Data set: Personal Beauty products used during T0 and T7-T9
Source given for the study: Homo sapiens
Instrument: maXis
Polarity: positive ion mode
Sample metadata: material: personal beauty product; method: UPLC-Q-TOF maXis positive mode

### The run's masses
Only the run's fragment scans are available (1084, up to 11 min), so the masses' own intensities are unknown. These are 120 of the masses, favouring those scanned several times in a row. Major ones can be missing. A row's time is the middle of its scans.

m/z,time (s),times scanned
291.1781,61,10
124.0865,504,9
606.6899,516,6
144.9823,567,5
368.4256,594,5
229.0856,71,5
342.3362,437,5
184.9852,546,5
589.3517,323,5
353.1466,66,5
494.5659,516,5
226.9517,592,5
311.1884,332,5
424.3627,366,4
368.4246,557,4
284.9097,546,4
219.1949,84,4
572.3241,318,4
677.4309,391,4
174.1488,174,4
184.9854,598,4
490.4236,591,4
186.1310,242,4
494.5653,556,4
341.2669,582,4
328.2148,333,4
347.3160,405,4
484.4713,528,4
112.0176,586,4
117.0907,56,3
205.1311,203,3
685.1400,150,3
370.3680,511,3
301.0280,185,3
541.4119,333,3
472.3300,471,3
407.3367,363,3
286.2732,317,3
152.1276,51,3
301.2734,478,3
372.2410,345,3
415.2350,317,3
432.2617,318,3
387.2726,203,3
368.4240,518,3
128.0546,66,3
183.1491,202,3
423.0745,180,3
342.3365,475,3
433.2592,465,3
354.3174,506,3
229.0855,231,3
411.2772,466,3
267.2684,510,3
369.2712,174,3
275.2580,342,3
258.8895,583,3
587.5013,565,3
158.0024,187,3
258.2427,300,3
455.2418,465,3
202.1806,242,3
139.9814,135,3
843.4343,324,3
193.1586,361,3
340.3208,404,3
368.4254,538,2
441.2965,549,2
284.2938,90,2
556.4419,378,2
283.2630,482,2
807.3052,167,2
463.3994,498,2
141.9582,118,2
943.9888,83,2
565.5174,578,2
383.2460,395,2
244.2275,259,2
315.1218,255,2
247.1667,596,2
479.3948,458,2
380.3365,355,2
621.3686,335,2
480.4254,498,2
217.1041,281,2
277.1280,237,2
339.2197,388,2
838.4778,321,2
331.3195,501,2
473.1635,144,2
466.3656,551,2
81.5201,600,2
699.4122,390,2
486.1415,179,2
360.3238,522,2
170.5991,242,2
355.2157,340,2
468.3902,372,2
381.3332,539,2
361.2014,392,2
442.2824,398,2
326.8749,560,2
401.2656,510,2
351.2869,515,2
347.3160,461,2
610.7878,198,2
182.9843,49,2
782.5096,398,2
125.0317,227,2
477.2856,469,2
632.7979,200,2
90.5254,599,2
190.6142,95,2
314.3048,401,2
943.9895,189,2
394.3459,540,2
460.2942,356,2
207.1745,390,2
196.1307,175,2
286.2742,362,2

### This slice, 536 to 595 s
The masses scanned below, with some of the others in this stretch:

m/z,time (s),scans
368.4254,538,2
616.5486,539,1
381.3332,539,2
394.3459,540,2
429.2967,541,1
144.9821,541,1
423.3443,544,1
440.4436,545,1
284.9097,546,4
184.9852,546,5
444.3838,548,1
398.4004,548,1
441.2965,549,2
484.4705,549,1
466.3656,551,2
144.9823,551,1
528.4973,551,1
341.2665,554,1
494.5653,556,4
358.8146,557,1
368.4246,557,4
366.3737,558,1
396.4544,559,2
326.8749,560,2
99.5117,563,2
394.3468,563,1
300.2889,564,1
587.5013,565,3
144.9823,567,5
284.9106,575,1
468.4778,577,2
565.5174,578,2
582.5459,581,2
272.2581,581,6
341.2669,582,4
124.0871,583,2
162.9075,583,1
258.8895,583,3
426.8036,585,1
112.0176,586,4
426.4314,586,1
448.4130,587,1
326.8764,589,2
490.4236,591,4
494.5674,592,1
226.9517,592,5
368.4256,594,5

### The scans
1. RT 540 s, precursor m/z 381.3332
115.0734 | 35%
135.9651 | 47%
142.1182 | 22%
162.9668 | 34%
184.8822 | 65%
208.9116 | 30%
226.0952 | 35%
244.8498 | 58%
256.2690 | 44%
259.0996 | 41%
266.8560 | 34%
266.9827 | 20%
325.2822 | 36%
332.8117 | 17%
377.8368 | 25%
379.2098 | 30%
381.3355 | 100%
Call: Composition C22H46NaO3+; not identified further. This ion alone may not settle the call. Much of the strong signal is not assigned to this ion.

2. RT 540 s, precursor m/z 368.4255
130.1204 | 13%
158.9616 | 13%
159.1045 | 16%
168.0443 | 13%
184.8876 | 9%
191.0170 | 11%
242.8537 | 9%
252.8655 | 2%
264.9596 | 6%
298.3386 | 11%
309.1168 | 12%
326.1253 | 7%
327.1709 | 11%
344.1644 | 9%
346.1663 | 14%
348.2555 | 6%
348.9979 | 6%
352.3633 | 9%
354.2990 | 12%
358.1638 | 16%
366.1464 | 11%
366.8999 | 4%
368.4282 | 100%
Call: Tentative composition C25H54N+. Much of the strong signal is not assigned to this ion.

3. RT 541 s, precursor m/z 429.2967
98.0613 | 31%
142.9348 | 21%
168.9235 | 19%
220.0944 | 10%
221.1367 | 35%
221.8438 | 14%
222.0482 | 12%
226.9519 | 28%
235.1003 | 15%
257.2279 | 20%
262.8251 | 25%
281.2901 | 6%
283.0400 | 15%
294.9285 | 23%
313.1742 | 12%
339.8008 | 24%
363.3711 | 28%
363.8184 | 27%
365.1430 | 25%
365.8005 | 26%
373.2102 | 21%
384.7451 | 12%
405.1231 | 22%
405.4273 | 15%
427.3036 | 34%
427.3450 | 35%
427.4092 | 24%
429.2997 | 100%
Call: By mass alone: 98.0613 C5H8NO+. No confident formula. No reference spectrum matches.

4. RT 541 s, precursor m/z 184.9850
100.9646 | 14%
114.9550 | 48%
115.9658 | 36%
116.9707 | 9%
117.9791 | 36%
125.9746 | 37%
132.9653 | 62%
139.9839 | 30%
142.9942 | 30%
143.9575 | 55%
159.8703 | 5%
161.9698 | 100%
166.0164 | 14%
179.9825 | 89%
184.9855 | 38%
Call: Reads as inorganic or metal-containing ion. (p = 0.80)

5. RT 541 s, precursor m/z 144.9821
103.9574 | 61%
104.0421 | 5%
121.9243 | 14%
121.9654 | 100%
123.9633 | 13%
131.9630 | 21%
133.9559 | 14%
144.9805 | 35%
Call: Reads as inorganic or metal-containing ion. (p = 0.80)

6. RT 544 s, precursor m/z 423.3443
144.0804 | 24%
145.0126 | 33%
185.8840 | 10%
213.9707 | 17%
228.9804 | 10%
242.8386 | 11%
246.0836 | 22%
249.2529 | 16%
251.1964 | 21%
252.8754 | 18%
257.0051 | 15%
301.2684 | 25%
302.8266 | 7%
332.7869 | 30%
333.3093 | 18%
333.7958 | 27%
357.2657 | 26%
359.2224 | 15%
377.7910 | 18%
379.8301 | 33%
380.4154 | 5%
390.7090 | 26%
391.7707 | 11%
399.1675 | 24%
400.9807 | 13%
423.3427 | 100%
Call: Tentative composition C24H48NaO4+. This ion alone may not settle the call. Much of the strong signal is not assigned to this ion.

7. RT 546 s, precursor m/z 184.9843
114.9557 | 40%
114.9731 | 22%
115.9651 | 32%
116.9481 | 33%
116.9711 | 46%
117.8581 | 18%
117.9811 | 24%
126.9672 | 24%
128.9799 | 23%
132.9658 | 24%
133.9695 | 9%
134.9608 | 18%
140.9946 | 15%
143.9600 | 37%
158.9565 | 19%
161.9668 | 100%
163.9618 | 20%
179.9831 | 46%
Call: Reads as inorganic or metal-containing ion. (p = 0.80)

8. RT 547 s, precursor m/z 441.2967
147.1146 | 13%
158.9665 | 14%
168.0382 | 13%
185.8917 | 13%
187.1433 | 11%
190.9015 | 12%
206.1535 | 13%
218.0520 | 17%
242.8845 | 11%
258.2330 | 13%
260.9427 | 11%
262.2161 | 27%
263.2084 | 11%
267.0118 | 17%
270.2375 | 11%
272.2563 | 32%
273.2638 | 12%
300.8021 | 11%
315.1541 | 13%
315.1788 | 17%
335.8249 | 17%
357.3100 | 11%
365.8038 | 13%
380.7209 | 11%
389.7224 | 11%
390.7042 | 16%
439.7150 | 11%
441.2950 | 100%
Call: Composition C26H42NaO4+; not identified further. This ion alone may not settle the call.

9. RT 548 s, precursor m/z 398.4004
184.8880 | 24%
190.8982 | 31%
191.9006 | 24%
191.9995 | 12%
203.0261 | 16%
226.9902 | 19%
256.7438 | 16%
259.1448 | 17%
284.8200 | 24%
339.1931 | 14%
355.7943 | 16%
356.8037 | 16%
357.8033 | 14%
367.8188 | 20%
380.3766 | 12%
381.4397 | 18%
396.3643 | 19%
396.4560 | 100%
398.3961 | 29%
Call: Tentative composition C25H52NO2+. A better scan would help confirm this. Much of the strong signal is not assigned to this ion.

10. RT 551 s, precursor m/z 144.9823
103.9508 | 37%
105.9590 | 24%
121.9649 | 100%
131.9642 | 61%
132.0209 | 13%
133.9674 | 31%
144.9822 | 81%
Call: Reads as inorganic or metal-containing ion. (p = 0.80)

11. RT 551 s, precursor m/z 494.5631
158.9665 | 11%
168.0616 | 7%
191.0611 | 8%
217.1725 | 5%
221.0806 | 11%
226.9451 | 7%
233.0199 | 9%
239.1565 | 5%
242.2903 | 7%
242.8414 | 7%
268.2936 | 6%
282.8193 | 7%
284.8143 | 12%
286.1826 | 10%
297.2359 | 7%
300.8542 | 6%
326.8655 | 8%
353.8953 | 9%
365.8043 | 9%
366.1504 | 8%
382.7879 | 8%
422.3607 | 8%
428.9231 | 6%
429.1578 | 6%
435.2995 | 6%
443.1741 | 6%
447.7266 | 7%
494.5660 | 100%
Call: Tentative composition C34H72N+. A better scan would help confirm this.

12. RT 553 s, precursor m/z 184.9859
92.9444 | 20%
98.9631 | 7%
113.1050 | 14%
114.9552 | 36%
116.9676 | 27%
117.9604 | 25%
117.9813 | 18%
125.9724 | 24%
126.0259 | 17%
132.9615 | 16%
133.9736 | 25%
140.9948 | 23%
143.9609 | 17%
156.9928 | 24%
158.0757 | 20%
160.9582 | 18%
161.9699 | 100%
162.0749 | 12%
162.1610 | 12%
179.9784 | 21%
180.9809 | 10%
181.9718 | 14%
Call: Reads as inorganic or metal-containing ion. A better scan would help confirm this. (p = 0.78)

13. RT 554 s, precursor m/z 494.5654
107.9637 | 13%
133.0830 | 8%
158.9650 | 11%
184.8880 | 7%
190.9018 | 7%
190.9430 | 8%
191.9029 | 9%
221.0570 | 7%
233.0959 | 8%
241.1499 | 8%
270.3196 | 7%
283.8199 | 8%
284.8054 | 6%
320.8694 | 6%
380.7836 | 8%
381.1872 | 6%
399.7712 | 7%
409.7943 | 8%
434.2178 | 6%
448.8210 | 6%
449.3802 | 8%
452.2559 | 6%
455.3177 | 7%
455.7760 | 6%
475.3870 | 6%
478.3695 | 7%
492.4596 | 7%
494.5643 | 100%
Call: Tentative composition C34H72N+. A better scan would help confirm this.

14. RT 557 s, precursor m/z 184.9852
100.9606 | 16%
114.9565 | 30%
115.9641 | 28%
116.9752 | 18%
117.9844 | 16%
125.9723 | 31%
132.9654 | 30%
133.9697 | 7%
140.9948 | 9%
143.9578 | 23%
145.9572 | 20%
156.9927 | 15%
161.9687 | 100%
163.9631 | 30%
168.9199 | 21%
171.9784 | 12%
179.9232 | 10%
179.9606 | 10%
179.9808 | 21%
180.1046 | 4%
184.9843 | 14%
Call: Reads as inorganic or metal-containing ion. (p = 0.80)

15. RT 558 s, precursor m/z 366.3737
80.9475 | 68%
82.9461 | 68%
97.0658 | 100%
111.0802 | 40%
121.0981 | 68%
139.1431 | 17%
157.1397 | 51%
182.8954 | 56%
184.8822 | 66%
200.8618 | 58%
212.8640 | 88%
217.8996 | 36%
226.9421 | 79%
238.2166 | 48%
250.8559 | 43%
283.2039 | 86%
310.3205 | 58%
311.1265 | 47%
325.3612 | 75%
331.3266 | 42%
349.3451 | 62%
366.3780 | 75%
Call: Mass differences fit NH3 to 349.3451. By mass alone: 97.0658 C6H9O+. No confident formula. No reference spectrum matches.

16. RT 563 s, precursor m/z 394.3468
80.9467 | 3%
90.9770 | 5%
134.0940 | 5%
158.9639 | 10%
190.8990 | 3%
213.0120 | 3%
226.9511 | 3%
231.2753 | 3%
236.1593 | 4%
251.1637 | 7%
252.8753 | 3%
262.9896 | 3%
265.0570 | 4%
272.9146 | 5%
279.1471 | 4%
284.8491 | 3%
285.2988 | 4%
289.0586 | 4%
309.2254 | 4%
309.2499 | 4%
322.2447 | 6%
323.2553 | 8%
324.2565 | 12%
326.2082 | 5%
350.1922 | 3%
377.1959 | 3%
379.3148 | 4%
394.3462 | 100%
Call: Tentative composition C28H44N+. This spectrum alone may not be enough to confirm it.

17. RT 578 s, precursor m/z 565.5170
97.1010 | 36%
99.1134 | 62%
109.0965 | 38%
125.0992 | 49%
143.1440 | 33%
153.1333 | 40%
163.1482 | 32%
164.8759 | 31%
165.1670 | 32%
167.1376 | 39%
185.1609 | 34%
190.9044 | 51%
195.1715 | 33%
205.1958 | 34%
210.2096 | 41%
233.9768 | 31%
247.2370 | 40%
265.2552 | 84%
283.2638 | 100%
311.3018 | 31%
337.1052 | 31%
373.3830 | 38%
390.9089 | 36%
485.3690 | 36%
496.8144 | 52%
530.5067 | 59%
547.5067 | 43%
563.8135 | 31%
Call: Tentative composition C36H69O4+. A better scan would help confirm this. Much of the strong signal is not assigned to this ion.

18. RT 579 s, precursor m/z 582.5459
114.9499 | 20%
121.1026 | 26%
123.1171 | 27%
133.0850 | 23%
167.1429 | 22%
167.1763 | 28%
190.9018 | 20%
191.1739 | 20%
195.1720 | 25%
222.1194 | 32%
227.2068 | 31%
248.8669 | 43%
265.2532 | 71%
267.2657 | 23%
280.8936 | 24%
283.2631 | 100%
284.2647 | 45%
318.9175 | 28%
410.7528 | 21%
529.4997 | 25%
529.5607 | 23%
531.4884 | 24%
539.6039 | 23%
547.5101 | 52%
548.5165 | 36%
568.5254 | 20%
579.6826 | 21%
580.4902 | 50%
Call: Tentative composition C36H72NO4+. Much of the strong signal is not assigned to this ion.

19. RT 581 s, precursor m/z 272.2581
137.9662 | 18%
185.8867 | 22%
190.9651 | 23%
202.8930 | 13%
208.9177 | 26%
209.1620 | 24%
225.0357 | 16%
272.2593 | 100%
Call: Tentative composition C16H34NO2+.

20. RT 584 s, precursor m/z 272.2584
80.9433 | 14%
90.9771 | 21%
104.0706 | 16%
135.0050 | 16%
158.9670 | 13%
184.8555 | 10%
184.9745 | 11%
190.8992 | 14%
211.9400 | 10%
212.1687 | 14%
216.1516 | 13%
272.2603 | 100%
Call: Tentative composition C16H34NO2+.

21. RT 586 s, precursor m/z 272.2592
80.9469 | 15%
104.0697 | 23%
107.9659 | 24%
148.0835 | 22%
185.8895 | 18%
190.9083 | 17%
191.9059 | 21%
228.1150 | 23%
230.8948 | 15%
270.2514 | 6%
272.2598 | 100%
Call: Tentative composition C16H34NO2+. Much of the strong signal is not assigned to this ion.

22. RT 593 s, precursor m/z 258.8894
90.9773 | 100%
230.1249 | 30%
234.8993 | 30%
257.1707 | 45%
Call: Reads as inorganic or metal-containing ion. A better scan would help confirm this. (p = 0.78)

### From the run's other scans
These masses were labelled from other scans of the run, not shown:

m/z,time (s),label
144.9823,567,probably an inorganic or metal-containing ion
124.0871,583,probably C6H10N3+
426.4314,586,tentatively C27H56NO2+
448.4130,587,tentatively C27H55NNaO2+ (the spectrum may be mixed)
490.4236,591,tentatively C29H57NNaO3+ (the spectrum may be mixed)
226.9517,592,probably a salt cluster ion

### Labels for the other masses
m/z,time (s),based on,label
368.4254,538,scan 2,tentatively C25H54N+ (the spectrum may be mixed)
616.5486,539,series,"likely a PEG-type polymer or detergent, one of a series with steps of C2H4O"
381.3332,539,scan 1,probably C22H46NaO3+ (the spectrum may be mixed)
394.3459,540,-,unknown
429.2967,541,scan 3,unknown
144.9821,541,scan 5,probably an inorganic or metal-containing ion
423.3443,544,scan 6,tentatively C24H48NaO4+ (the spectrum may be mixed)
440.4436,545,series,"likely a PEG-type polymer or detergent, one of a series with steps of C2H4O"
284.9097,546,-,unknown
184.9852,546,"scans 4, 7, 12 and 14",probably an inorganic or metal-containing ion
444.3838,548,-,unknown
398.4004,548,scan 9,tentatively C25H52NO2+ (the spectrum may be mixed)
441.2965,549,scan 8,probably C26H42NaO4+
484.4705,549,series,"likely a PEG-type polymer or detergent, one of a series with steps of C2H4O"
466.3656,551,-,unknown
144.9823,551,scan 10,probably an inorganic or metal-containing ion
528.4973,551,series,"likely a PEG-type polymer or detergent, one of a series with steps of C2H4O"
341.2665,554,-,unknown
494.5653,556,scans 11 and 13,tentatively C34H72N+
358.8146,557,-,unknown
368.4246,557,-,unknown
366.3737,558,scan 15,unknown
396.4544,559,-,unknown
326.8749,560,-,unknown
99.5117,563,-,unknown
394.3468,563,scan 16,tentatively C28H44N+
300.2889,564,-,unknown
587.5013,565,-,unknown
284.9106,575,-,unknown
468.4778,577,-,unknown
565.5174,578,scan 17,tentatively C36H69O4+ (the spectrum may be mixed)
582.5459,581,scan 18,tentatively C36H72NO4+ (the spectrum may be mixed)
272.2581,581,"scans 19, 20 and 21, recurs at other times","tentatively C16H34NO2+ (perhaps background, or a peak's tail)"
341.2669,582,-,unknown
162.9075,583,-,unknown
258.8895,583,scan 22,probably an inorganic or metal-containing ion
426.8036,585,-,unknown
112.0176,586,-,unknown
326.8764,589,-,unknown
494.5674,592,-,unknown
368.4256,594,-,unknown